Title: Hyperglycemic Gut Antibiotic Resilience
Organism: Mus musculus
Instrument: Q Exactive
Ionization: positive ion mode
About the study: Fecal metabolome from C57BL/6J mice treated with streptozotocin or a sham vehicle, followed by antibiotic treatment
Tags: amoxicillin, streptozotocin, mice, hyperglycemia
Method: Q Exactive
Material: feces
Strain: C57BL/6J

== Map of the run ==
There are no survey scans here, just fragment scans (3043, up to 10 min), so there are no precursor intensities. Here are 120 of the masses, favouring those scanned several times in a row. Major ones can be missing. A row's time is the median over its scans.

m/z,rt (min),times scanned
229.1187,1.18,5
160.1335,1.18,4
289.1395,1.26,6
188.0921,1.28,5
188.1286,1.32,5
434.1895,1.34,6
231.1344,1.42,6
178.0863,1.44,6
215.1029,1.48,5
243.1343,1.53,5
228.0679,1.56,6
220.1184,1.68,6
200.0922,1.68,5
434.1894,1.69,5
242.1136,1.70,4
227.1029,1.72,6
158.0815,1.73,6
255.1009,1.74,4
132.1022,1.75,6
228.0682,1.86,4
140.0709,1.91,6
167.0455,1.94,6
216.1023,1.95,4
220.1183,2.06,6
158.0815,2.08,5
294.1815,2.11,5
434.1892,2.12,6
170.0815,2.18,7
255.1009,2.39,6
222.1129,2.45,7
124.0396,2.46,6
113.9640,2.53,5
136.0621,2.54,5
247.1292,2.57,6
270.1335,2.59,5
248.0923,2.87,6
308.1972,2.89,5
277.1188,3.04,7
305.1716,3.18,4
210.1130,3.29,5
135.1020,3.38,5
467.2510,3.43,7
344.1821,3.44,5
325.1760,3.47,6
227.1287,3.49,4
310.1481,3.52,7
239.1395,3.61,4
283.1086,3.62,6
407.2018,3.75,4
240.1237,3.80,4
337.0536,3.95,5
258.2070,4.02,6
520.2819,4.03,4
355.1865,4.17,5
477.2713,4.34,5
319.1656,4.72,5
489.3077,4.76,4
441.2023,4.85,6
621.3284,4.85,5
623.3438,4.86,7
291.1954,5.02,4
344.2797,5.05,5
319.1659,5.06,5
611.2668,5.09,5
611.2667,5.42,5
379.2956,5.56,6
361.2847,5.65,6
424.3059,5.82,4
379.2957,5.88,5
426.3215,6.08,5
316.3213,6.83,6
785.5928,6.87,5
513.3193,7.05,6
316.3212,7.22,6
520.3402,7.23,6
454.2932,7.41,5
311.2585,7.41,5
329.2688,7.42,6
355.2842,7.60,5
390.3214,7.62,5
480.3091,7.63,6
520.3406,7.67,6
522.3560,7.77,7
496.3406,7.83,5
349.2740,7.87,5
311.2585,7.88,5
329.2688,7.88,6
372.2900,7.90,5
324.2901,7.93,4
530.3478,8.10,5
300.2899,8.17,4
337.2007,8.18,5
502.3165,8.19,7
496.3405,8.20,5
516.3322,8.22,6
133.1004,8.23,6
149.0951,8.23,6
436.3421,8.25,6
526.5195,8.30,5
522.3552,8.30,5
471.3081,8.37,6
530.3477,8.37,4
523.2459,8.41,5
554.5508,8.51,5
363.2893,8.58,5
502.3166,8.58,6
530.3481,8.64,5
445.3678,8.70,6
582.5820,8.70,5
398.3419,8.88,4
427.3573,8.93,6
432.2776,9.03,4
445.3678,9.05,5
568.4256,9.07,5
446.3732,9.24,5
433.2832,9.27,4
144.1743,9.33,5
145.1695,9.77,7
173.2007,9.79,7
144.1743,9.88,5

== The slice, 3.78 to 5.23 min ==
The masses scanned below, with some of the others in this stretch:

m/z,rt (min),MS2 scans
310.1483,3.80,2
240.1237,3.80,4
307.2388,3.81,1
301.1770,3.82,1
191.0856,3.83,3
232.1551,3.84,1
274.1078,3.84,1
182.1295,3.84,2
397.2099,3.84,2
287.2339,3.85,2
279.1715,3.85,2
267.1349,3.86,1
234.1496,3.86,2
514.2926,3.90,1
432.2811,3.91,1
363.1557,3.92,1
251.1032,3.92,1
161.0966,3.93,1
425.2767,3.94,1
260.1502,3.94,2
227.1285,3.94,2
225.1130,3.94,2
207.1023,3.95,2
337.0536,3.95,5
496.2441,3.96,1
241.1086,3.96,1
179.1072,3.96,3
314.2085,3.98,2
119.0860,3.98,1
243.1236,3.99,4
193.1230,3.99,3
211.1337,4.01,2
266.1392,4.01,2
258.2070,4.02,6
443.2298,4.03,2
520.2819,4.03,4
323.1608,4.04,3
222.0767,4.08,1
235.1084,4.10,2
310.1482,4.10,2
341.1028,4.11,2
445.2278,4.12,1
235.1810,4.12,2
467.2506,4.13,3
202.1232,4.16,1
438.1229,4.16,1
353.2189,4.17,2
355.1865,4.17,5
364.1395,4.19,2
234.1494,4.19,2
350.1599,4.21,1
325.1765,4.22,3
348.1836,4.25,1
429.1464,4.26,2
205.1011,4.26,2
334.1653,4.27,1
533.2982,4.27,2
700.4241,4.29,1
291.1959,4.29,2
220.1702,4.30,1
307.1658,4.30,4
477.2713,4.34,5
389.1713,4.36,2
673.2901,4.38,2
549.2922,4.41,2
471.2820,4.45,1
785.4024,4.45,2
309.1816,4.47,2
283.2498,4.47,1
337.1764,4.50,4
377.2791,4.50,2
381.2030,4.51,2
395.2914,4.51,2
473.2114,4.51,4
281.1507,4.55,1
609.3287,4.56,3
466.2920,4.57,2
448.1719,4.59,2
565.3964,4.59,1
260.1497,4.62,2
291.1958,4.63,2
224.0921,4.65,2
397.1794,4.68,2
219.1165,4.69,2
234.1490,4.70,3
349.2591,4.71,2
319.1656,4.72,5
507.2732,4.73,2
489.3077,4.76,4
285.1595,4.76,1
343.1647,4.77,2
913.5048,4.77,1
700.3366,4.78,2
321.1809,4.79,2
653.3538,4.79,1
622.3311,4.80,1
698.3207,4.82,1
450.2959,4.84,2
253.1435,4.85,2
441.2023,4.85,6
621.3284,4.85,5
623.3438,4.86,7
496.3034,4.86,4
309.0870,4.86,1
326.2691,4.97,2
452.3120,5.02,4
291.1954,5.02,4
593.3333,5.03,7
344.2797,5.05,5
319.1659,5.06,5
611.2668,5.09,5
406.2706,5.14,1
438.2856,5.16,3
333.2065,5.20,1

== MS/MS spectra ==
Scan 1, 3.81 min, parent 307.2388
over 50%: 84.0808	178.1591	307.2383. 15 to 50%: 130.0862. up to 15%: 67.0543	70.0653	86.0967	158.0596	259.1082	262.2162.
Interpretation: Ion formula C18H31N2O2+; adduct and structure open. (p = 0.98). Class: Carboxylic acids and derivatives.
Fragment ions:
  67.0543 = C5H7+
  70.0653 = C4H8N+
  84.0808 = C5H10N+
  86.0967 = C5H12N+
  130.0862 = C6H12NO2+
  158.0596 = C10H8NO+
  178.1591 = C12H20N+
  262.2162 = C17H28NO+
  307.2383 = C18H31N2O2+ precursor

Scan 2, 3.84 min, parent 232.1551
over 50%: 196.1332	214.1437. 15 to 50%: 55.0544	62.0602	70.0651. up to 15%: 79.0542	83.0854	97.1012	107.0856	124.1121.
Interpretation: Ion formula C11H22NO4+; adduct and structure open. (p = 1.00). Class: Hydroxy acids and derivatives.
Fragment ions:
  55.0544 = C4H7+
  62.0602 = C2H8NO+
  70.0651 = C4H8N+
  79.0542 = C6H7+
  83.0854 = C6H11+
  97.1012 = C7H13+
  107.0856 = C8H11+
  124.1121 = C8H14N+
  196.1332 = C11H18NO2+
  214.1437 = C11H20NO3+

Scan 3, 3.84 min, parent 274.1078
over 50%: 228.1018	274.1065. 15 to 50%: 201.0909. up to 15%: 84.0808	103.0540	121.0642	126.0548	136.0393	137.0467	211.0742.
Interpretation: C15H16NO4+; most likely C15H15NO4 as [M+H]+. No structure assigned. (p = 0.94). Class: Carboxylic acids and derivatives.
Fragment ions:
  84.0808 = C5H10N+
  103.0540 = C8H7+
  121.0642 = C8H9O+
  126.0548 = C6H8NO2+
  136.0393 = C7H6NO2+
  137.0467 = C7H7NO2+•
  201.0909 = C13H13O2+
  228.1018 = C14H14NO2+
  274.1065 = C15H16NO4+ precursor

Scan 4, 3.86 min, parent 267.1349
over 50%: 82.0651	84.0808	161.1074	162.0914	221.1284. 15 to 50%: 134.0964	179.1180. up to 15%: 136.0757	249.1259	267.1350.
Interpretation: C13H19N2O4+; most likely C13H18N2O4 as [M+H]+. No structure assigned. (p = 0.80).
Fragment ions:
  82.0651 = C5H8N+
  84.0808 = C5H10N+
  134.0964 = C9H12N+
  136.0757 = C8H10NO+
  161.1074 = C10H13N2+
  162.0914 = C10H12NO+
  179.1180 = C10H15N2O+
  221.1284 = C12H17N2O2+
  267.1350 = C13H19N2O4+ precursor
Possible structures for C13H18N2O4 [M+H]+ (probability):
  19% CC(=O)NC(CCCCn1cccc1C=O)C(=O)O (in silico)
  81% not listed

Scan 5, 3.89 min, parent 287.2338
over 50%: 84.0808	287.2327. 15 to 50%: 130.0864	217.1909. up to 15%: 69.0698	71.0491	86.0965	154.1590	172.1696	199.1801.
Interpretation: C15H31N2O3+; most likely C15H30N2O3 as [M+H]+. No structure assigned. (p = 0.92). Class: Carboxylic acids and derivatives.
Fragment ions:
  69.0698 = C5H9+
  71.0491 = C4H7O+
  84.0808 = C5H10N+
  86.0965 = C5H12N+
  130.0864 = C6H12NO2+
  154.1590 = C10H20N+
  172.1696 = C10H22NO+
  199.1801 = C11H23N2O+
  217.1909 = C11H25N2O2+
  287.2327 = C15H31N2O3+ precursor
Possible structures for C15H30N2O3 [M+H]+ (probability):
  12% CCCCCNCCCCC(NC(=O)CCC)C(=O)O (in silico)
  88% not listed

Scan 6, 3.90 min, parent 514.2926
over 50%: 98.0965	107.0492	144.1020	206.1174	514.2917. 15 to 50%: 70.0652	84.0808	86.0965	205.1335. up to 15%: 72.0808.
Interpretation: Low-mass fragments fit 144.1020 C7H14NO2+, 107.0492 C7H7O+, 98.0965 C6H12N+, 86.0965 C5H12N+, 84.0808 C5H10N+, 72.0808 C4H10N+, 70.0652 C4H8N+. Commonly read as 86.0965 (leucine or isoleucine immonium), 84.0808 (lysine or pipecolate immonium), 70.0652 (proline immonium), though other structures fit. Candidate ion formulas, none certain: C28H40N3O6+ 0.34.

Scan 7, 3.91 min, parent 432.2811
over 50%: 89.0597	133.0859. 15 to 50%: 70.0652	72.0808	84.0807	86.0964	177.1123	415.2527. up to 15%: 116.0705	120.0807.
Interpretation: Ion formula C18H42NO10+; adduct and structure open. (p = 1.00). Class: Organooxygen compounds.
Fragment ions:
  89.0597 = C4H9O2+
  133.0859 = C6H13O3+
  177.1123 = C8H17O4+
  415.2527 = C18H39O10+

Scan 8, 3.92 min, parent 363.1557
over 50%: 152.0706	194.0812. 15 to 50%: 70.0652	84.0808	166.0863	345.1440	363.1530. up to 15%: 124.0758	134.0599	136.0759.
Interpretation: C18H23N2O6+; most likely C18H22N2O6 as [M+H]+. No structure assigned. (p = 0.80).
Fragment ions:
  70.0652 = C4H8N+
  84.0808 = C5H10N+
  124.0758 = C7H10NO+
  134.0599 = C8H8NO+
  136.0759 = C8H10NO+
  152.0706 = C8H10NO2+
  166.0863 = C9H12NO2+
  194.0812 = C10H12NO3+
  345.1440 = C18H21N2O5+
  363.1530 = C18H23N2O6+ precursor

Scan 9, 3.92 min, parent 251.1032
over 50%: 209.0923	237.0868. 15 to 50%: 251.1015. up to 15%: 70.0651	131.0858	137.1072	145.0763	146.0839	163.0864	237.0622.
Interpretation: C12H15N2O4+; most likely C12H14N2O4 as [M+H]+. No structure assigned. (p = 0.72).
Fragment ions:
  70.0651 = C4H8N+
  137.1072 = C8H13N2+
  145.0763 = C9H9N2+
  163.0864 = C9H11N2O+
  209.0923 = C10H13N2O3+
  237.0868 = C11H13N2O4+
  251.1015 = C12H15N2O4+ precursor

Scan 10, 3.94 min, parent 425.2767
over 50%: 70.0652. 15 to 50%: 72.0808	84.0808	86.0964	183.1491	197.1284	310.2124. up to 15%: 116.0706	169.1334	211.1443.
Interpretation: C21H37N4O5+; most likely C21H36N4O5 as [M+H]+. No structure assigned. (p = 0.99). Class: Polypeptides.
Fragment ions:
  70.0652 = C4H8N+
  72.0808 = C4H10N+
  84.0808 = C5H10N+
  86.0964 = C5H12N+
  116.0706 = C5H10NO2+
  169.1334 = C9H17N2O+
  183.1491 = C10H19N2O+
  197.1284 = C10H17N2O2+
  211.1443 = C11H19N2O2+
  310.2124 = C16H28N3O3+
Possible structures for C21H36N4O5 [M+H]+ (probability):
  12% CCC(C)C(NC(=O)C1CCCN1C(=O)C(N)C(C)C)C(=O)N1CCCC1C(=O)O (in silico)
  88% not listed

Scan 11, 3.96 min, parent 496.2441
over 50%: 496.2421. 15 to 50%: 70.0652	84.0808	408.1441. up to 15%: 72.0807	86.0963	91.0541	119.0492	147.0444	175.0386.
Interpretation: C27H34N3O6+; most likely C27H33N3O6 as [M+H]+. No structure assigned. (p = 0.96).
Fragment ions:
  70.0652 = C4H8N+
  72.0807 = C4H10N+
  84.0808 = C5H10N+
  86.0963 = C5H12N+
  91.0541 = C7H7+
  119.0492 = C8H7O+
  147.0444 = C9H7O2+
  175.0386 = C10H7O3+
  408.1441 = C23H22NO6+
  496.2421 = C27H34N3O6+ precursor

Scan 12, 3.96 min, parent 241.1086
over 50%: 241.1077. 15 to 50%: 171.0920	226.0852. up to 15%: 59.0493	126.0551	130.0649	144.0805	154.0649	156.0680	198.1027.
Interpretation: Tentatively CN1C(=N)N=C(Cc2c[nH]c3ccccc23)C1=O or a related isomer (C13H12N4O, [M+H]+). (p = 0.56).
Fragment ions:
  59.0493 = C3H7O+
  130.0649 = C9H8N+
  144.0805 = C10H10N+
  154.0649 = C11H8N+
  156.0680 = C10H8N2+•
  171.0920 = C11H11N2+
  198.1027 = C12H12N3+
  226.0852 = C12H10N4O+•
  241.1077 = C13H13N4O+ precursor
Possible structures for C13H12N4O [M+H]+ (probability):
  39% CN1C(=N)N=C(Cc2c[nH]c3ccccc23)C1=O
  33% CN1C(=N)NC(=O)C1=Cc1c[nH]c2ccccc12
  4% CNc1nc(O)c(C=C2C=Nc3ccccc32)[nH]1
  24% not listed

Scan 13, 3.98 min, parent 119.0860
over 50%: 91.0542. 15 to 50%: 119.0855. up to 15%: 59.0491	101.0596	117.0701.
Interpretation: Ion formula C9H11+; adduct and structure open. (p = 1.00).
Fragment ions:
  91.0542 = C7H7+
  119.0855 = C9H11+ precursor

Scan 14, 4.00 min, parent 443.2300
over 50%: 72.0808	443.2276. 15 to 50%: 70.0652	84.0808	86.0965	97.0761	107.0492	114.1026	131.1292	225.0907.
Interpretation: C23H31N4O5+; most likely C23H30N4O5 as [M+H]+. No structure assigned. (p = 0.93).
Fragment ions:
  70.0652 = C4H8N+
  72.0808 = C4H10N+
  84.0808 = C5H10N+
  86.0965 = C5H12N+
  97.0761 = C5H9N2+
  107.0492 = C7H7O+
  114.1026 = C5H12N3+
  131.1292 = C5H15N4+
  225.0907 = C15H13O2+
  443.2276 = C23H31N4O5+ precursor

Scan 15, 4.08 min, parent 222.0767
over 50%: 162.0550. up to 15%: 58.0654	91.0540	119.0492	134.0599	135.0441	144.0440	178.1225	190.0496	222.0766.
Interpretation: Best ion formula, uncertain: C11H12NO4+. (p = 0.81).
Fragment ions:
  58.0654 = C3H8N+
  91.0540 = C7H7+
  119.0492 = C8H7O+
  134.0599 = C8H8NO+
  135.0441 = C8H7O2+
  144.0440 = C9H6NO+
  162.0550 = C9H8NO2+
  190.0496 = C10H8NO3+
  222.0766 = C11H12NO4+ precursor
Possible structures for C11H11NO4 [M+H]+ (probability):
  12% Methyl 5-hydroxyoxindole-3-acetate, COC(=O)CC1C(=O)Nc2ccc(O)cc21
  88% not listed

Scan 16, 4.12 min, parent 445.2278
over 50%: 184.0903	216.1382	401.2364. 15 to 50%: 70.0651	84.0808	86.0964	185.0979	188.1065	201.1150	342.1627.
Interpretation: Neutral losses: CO2 to 401.2364. Low-mass fragments fit 86.0964 C5H12N+, 84.0808 C5H10N+, 70.0651 C4H8N+. Commonly read as 86.0964 (leucine or isoleucine immonium), 84.0808 (lysine or pipecolate immonium), 70.0651 (proline immonium), though other structures fit. Candidate ion formulas, none certain: C23H33N4O3S+ 0.12.

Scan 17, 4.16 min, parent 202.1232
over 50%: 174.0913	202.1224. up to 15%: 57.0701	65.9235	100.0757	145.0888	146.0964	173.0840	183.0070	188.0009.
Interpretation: [M+H]+ of C13H15NO; best candidate, uncertain: 6-ethoxy-2,4-dimethylquinoline, CCOc1ccc2nc(C)cc(C)c2c1. (p = 0.64).
Fragment ions:
  100.0757 = C5H10NO+
  146.0964 = C10H12N+
  174.0913 = C11H12NO+
  202.1224 = C13H16NO+ precursor
Possible structures for C13H15NO [M+H]+ (probability):
  64% 6-ethoxy-2,4-dimethylquinoline, CCOc1ccc2nc(C)cc(C)c2c1
  36% not listed

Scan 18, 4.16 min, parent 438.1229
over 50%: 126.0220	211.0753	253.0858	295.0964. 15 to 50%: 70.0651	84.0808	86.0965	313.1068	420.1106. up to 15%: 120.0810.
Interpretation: Neutral losses: H2O to 420.1106. Low-mass fragments fit 120.0810 C8H10N+, 86.0965 C5H12N+, 84.0808 C5H10N+, 70.0651 C4H8N+. Commonly read as 86.0965 (leucine or isoleucine immonium), 84.0808 (lysine or pipecolate immonium), 70.0651 (proline immonium), though other structures fit. Candidate ion formulas, none certain: C20H24NO8S+ 0.13.

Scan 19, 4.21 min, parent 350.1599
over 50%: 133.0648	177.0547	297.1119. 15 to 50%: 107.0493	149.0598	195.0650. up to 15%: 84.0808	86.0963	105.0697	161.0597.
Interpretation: C18H24NO6+; most likely C18H20O6 as [M+NH4]+. No structure assigned. (p = 0.98).
Fragment ions:
  105.0697 = C8H9+
  107.0493 = C7H7O+
  133.0648 = C9H9O+
  149.0598 = C9H9O2+
  161.0597 = C10H9O2+
  177.0547 = C10H9O3+
  195.0650 = C10H11O4+
  297.1119 = C18H17O4+

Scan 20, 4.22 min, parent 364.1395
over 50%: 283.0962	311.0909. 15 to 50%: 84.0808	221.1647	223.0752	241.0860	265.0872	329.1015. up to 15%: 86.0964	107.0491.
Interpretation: Ion formula C18H22NO7+; adduct and structure open. (p = 0.99).
Fragment ions:
  107.0491 = C7H7O+
  223.0752 = C15H11O2+
  241.0860 = C15H13O3+
  283.0962 = C17H15O4+
  311.0909 = C18H15O5+
  329.1015 = C18H17O6+

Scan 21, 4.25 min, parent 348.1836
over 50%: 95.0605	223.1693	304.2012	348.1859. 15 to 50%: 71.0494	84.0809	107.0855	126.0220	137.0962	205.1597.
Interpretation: C16H30NO5S+; most likely C16H29NO5S as [M+H]+. No structure assigned. A better scan would help confirm this. (p = 0.71).
Fragment ions:
  71.0494 = C4H7O+
  84.0809 = C5H10N+
  107.0855 = C8H11+
  126.0220 = C2H8NO3S+
  137.0962 = C9H13O+
  205.1597 = C14H21O+
  223.1693 = C14H23O2+
  348.1859 = C16H30NO5S+ precursor

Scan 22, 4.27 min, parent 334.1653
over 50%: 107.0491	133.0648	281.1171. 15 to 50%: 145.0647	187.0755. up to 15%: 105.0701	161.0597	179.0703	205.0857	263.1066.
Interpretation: C18H24NO5+; most likely C18H20O5 as [M+NH4]+. No structure assigned. (p = 0.98).
Fragment ions:
  105.0701 = C8H9+
  107.0491 = C7H7O+
  133.0648 = C9H9O+
  145.0647 = C10H9O+
  161.0597 = C10H9O2+
  179.0703 = C10H11O3+
  187.0755 = C12H11O2+
  205.0857 = C12H13O3+
  263.1066 = C18H15O2+
  281.1171 = C18H17O3+

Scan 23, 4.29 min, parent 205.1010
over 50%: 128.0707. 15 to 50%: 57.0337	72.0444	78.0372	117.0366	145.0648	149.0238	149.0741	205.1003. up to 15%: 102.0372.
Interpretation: C8H17N2O2S+; most likely C8H16N2O2S as [M+H]+. No structure assigned. (p = 0.91). Class: Carboxylic acids and derivatives.
Fragment ions:
  57.0337 = C3H5O+
  72.0444 = C3H6NO+
  78.0372 = C2H8NS+
  102.0372 = C4H8NS+
  117.0366 = C5H9OS+
  128.0707 = C6H10NO2+
  149.0741 = C5H13N2OS+
  205.1003 = C8H17N2O2S+ precursor
Possible structures for C8H16N2O2S [M+H]+ (probability):
  10% CCC(=O)NCCC(=O)NCCS (in silico)
  90% not listed

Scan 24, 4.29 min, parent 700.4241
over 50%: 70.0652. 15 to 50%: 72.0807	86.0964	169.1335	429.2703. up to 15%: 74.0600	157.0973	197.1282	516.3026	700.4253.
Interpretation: C32H58N7O10+; most likely C32H57N7O10 as [M+H]+. No structure assigned. (p = 0.99).
Fragment ions:
  70.0652 = C4H8N+
  72.0807 = C4H10N+
  74.0600 = C3H8NO+
  86.0964 = C5H12N+
  157.0973 = C7H13N2O2+
  169.1335 = C9H17N2O+
  197.1282 = C10H17N2O2+
  516.3026 = C23H42N5O8+
  700.4253 = C32H58N7O10+ precursor

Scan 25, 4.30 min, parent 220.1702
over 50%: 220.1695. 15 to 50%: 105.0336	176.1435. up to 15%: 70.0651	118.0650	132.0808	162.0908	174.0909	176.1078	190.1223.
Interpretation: C14H22NO+; most likely C14H21NO as [M+H]+. No structure assigned. (p = 0.86).
Fragment ions:
  70.0651 = C4H8N+
  105.0336 = C7H5O+
  118.0650 = C8H8N+
  132.0808 = C9H10N+
  162.0908 = C10H12NO+
  176.1078 = C11H14NO+
  176.1435 = C12H18N+
  190.1223 = C12H16NO+
  220.1695 = C14H22NO+ precursor

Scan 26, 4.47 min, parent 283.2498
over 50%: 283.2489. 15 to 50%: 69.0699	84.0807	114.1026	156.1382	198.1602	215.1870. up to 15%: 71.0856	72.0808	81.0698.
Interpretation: C15H31N4O+; most likely C15H30N4O as [M+H]+. No structure assigned. A better scan would help confirm this. (p = 0.89).
Fragment ions:
  69.0699 = C5H9+
  71.0856 = C5H11+
  72.0808 = C4H10N+
  81.0698 = C6H9+
  84.0807 = C5H10N+
  114.1026 = C5H12N3+
  156.1382 = C9H18NO+
  198.1602 = C10H20N3O+
  215.1870 = C10H23N4O+
  283.2489 = C15H31N4O+ precursor
Possible structures for C15H30N4O [M+H]+ (probability):
  10% CC(C)=CCNC(=N)NCCCCNC(=O)CC(C)C (in silico)
  90% not listed

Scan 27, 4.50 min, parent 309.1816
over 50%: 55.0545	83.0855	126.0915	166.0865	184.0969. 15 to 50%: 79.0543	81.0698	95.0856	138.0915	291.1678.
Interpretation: Best ion formula, uncertain: C16H25N2O4+. (p = 0.55).
Fragment ions:
  55.0545 = C4H7+
  79.0543 = C6H7+
  81.0698 = C6H9+
  83.0855 = C6H11+
  95.0856 = C7H11+
  126.0915 = C7H12NO+
  138.0915 = C8H12NO+
  166.0865 = C9H12NO2+
  184.0969 = C9H14NO3+

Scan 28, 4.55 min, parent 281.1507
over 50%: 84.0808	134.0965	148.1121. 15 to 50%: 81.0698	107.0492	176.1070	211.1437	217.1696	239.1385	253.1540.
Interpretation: Best ion formula, uncertain: C14H21N2O4+. A better scan would help confirm this. (p = 0.84).
Fragment ions:
  81.0698 = C6H9+
  84.0808 = C5H10N+
  107.0492 = C7H7O+
  134.0965 = C9H12N+
  148.1121 = C10H14N+
  176.1070 = C11H14NO+
  211.1437 = C11H19N2O2+
  239.1385 = C12H19N2O3+
  253.1540 = C13H21N2O3+
Possible structures for C14H20N2O4 [M+H]+ (probability):
  10% CC(=O)NC(CCCCn1c(C)ccc1C=O)C(=O)O (in silico)
  7% CC(=O)NC1C=CC(CCC(NC(C)=O)C(=O)O)C=C1
  3% CC(=O)NC(CCCCn1cccc1C(C)=O)C(=O)O (in silico)
  80% not listed

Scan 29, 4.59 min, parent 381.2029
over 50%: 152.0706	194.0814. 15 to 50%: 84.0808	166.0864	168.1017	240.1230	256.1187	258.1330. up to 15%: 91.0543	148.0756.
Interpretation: Reads as metal adduct ion. (p = 0.50)

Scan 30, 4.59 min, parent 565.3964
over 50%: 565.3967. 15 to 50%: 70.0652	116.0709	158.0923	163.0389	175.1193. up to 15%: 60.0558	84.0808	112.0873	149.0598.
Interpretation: Best ion formula, uncertain: C30H53N4O6+. (p = 0.80).
Fragment ions:
  70.0652 = C4H8N+
  84.0808 = C5H10N+
  112.0873 = C5H10N3+
  116.0709 = C5H10NO2+
  149.0598 = C9H9O2+
  158.0923 = C6H12N3O2+
  163.0389 = C9H7O3+
  175.1193 = C6H15N4O2+
  565.3967 = C30H53N4O6+ precursor

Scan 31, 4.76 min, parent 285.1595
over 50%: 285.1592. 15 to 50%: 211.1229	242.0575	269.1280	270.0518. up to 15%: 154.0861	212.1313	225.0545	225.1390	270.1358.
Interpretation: Likely calcium adduct ion: CaC11H28NO3Na+. (p = 0.57)

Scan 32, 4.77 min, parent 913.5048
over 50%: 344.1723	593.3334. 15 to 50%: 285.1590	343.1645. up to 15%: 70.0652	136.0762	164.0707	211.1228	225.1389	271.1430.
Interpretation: Low-mass fragments fit 136.0762 C8H10NO+, 70.0652 C4H8N+.

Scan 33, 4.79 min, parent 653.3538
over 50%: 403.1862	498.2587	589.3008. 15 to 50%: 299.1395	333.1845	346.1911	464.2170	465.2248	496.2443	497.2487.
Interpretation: Unassigned.

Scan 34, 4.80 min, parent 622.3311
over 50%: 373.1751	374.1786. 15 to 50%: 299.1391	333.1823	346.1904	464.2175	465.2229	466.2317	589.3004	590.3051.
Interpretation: Neutral losses: CH4O to 590.3051.

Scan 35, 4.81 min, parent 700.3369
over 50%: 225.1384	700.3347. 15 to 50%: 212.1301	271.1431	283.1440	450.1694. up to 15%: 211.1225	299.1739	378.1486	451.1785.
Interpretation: Unassigned.

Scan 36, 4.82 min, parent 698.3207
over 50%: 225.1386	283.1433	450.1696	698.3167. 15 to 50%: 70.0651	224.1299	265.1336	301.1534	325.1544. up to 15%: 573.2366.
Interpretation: Low-mass fragments fit 70.0651 C4H8N+. Commonly read as 70.0651 (proline immonium), though other structures fit.

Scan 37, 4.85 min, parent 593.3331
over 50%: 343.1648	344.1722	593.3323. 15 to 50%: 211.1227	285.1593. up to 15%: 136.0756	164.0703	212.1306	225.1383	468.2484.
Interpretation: C33H45N4O6+; most likely C33H44N4O6 as [M+H]+. No structure assigned. (p = 0.74). Class: Tetrapyrroles and derivatives.
Fragment ions:
  136.0756 = C8H10NO+
  164.0703 = C9H10NO2+
  211.1227 = C14H15N2+
  212.1306 = C14H16N2+•
  225.1383 = C15H17N2+
  285.1593 = C17H21N2O2+
  343.1648 = C19H23N2O4+
  344.1722 = C19H24N2O4+•
  468.2484 = C26H34N3O5+
  593.3323 = C33H45N4O6+ precursor
Possible structures for C33H44N4O6 [M+H]+ (probability):
  17% CCC1=C(C)C(CC2=NC(=Cc3[nH]c(CC4NC(=O)C(C)C4CC)c(C)c3CCC(=O)O)C(CCC(=O)O)=C2C)NC1=O (in silico)
  83% not listed

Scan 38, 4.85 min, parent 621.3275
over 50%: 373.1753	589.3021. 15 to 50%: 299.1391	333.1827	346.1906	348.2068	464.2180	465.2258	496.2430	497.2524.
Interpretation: C34H45N4O7+; most likely C34H44N4O7 as [M+H]+. No structure assigned. (p = 0.80). Class: Tetrapyrroles and derivatives.
Fragment ions:
  299.1391 = C17H19N2O3+
  333.1827 = C21H23N3O+•
  346.1906 = C22H24N3O+
  348.2068 = C22H26N3O+
  373.1753 = C20H25N2O5+
  464.2180 = C26H30N3O5+
  496.2430 = C27H34N3O6+
  497.2524 = C29H37O7+
  589.3021 = C33H41N4O6+
Possible structures for C34H44N4O7 [M+H]+ (probability):
  8% CCC1=C(C)C(Cc2[nH]c(C=C3N=C(C=C4NC(=O)C(C)C4C(C)OC)C(C)=C3CCC(=O)O)c(CCC(=O)O)c2C)NC1=O (in silico)
  5% CCC1=C(C)C(=O)NC1Cc1[nH]c(C=C2N=C(C=C3NC(=O)C(C)C3C(C)OC)C(C)=C2CCC(=O)O)c(CCC(=O)O)c1C (in silico)
  87% not listed

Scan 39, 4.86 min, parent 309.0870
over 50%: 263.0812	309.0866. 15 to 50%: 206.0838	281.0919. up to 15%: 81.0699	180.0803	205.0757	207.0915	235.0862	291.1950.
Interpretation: Likely Flazin, O=C(O)c1cc2c([nH]c3ccccc32)c(-c2ccc(CO)o2)n1 (C17H12N2O4, [M+H]+). (p = 0.71). Class: Harmala alkaloids.
Fragment ions:
  180.0803 = C13H10N+
  205.0757 = C14H9N2+
  206.0838 = C14H10N2+•
  207.0915 = C14H11N2+
  235.0862 = C15H11N2O+
  263.0812 = C16H11N2O2+
  281.0919 = C16H13N2O3+
  309.0866 = C17H13N2O4+ precursor
Possible structures for C17H12N2O4 [M+H]+ (probability):
  71% Flazin, O=C(O)c1cc2c([nH]c3ccccc32)c(-c2ccc(CO)o2)n1
  29% not listed

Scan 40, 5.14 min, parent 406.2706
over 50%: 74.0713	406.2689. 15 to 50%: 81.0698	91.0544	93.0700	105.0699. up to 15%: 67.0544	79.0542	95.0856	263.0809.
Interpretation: Low-mass fragments fit 105.0699 C8H9+, 95.0856 C7H11+, 93.0700 C7H9+, 91.0544 C7H7+, 81.0698 C6H9+, 79.0542 C6H7+, 74.0713 C2H8N3+, 67.0544 C5H7+. Commonly read as 91.0544 (benzyl or tropylium), though other structures fit. Candidate ion formulas, none certain: C22H36N3O4+ 0.34.

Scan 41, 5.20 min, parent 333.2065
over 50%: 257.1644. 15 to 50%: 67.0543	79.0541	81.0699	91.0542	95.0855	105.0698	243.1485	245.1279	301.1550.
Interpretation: Low-mass fragments fit 105.0698 C8H9+, 95.0855 C7H11+, 91.0542 C7H7+, 81.0699 C6H9+, 79.0541 C6H7+, 67.0543 C5H7+. Commonly read as 91.0542 (benzyl or tropylium), though other structures fit.

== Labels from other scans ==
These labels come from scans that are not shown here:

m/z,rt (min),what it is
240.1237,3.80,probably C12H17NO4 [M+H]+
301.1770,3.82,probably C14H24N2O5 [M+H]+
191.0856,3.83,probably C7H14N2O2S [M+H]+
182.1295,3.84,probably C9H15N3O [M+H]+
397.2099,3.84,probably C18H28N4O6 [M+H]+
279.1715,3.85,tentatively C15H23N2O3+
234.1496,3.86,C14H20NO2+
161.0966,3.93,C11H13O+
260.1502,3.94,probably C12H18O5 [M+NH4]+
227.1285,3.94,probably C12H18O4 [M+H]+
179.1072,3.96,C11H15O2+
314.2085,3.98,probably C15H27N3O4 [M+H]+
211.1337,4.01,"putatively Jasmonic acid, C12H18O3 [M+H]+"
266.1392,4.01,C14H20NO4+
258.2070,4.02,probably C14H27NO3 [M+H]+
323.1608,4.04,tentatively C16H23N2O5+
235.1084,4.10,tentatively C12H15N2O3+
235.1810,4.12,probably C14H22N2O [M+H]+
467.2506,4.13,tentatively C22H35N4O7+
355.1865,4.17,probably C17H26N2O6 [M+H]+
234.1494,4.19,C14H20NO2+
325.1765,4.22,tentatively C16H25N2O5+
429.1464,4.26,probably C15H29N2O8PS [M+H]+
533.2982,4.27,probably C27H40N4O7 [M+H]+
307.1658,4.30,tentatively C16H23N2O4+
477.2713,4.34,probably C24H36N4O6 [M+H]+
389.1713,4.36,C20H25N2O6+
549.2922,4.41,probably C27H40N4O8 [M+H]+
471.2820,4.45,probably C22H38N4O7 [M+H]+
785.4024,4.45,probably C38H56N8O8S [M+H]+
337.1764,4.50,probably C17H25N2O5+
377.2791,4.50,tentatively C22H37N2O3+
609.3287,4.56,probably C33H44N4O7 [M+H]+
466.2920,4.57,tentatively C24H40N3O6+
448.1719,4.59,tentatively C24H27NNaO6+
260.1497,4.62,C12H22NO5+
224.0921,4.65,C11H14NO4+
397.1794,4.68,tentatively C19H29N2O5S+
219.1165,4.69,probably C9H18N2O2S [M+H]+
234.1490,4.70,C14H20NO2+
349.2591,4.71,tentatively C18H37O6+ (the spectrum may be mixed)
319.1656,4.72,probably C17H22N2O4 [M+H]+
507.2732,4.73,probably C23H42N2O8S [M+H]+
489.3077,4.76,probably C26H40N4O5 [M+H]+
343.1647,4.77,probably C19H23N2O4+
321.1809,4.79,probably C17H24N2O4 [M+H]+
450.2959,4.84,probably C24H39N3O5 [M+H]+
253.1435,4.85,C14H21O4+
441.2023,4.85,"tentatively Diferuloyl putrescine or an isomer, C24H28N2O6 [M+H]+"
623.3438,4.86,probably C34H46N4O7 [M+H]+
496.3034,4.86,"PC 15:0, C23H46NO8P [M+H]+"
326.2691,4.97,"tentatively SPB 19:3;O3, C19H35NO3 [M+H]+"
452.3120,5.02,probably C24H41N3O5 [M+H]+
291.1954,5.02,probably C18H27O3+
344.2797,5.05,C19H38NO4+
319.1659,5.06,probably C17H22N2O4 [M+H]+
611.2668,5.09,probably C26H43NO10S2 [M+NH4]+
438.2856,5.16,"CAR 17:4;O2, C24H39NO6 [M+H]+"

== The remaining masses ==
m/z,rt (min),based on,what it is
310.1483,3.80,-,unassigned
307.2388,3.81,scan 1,C18H31N2O2+
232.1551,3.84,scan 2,C11H22NO4+
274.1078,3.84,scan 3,probably C15H15NO4 [M+H]+
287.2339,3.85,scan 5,probably C15H30N2O3 [M+H]+
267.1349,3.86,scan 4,probably C13H18N2O4 [M+H]+
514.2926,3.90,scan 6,unassigned
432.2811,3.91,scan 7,C18H42NO10+
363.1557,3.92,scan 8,probably C18H22N2O6 [M+H]+
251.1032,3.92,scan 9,probably C12H14N2O4 [M+H]+
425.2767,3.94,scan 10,probably C21H36N4O5 [M+H]+
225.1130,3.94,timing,probably [M+H-H2O]+ of the molecule that gives 260.1502 (C12H18O5)
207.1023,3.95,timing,probably [M+H-2H2O]+ of the molecule that gives 260.1502 (C12H18O5)
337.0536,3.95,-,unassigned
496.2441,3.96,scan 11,probably C27H33N3O6 [M+H]+
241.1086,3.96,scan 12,"tentatively CN1C(=N)N=C(Cc2c[nH]c3ccccc23)C1=O or an isomer, C13H12N4O [M+H]+"
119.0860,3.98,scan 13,C9H11+
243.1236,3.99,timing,probably [M+H]+ of the molecule that gives 260.1502 (C12H18O5)
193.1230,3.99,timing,probably [M+H-H2O]+ of the molecule that gives 211.1337 (putatively Jasmonic acid)
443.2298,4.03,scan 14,probably C23H30N4O5 [M+H]+
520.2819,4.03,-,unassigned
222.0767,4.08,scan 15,tentatively C11H12NO4+
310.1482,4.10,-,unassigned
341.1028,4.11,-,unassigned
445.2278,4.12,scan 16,unassigned
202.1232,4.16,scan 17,"tentatively 6-ethoxy-2,4-dimethylquinoline, C13H15NO [M+H]+"
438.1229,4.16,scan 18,unassigned
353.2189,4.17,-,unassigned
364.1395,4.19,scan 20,C18H22NO7+
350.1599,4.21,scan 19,probably C18H20O6 [M+NH4]+
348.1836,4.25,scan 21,probably C16H29NO5S [M+H]+
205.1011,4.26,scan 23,probably C8H16N2O2S [M+H]+
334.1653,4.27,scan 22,probably C18H20O5 [M+NH4]+
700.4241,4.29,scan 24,probably C32H57N7O10 [M+H]+
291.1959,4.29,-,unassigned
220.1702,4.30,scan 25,probably C14H21NO [M+H]+
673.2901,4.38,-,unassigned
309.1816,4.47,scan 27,tentatively C16H25N2O4+
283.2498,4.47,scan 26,probably C15H30N4O [M+H]+
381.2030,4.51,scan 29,probably a metal adduct ion
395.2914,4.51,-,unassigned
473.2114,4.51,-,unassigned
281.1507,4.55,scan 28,tentatively C14H21N2O4+
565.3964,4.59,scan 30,tentatively C30H53N4O6+
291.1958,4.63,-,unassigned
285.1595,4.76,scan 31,probably a calcium adduct ion
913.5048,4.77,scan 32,unassigned
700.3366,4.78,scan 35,unassigned
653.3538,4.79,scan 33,unassigned
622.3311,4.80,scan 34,unassigned
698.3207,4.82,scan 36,unassigned
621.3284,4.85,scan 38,probably C34H44N4O7 [M+H]+
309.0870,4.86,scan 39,"likely Flazin, C17H12N2O4 [M+H]+"
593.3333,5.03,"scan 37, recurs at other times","probably C33H44N4O6 [M+H]+ (perhaps background, or a peak's tail)"
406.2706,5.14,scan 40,unassigned
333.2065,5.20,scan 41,unassigned

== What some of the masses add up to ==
- At 3.94 min, 4 masses probably come from one molecule, C12H18O5: 260.1502 [M+NH4]+, 243.1236 [M+H]+, 225.1130 [M+H-H2O]+ and 207.1023 [M+H-2H2O]+.
- At 4.01 min, 2 masses probably come from one molecule, putatively Jasmonic acid (C12H18O3): 211.1337 [M+H]+ and 193.1230 [M+H-H2O]+.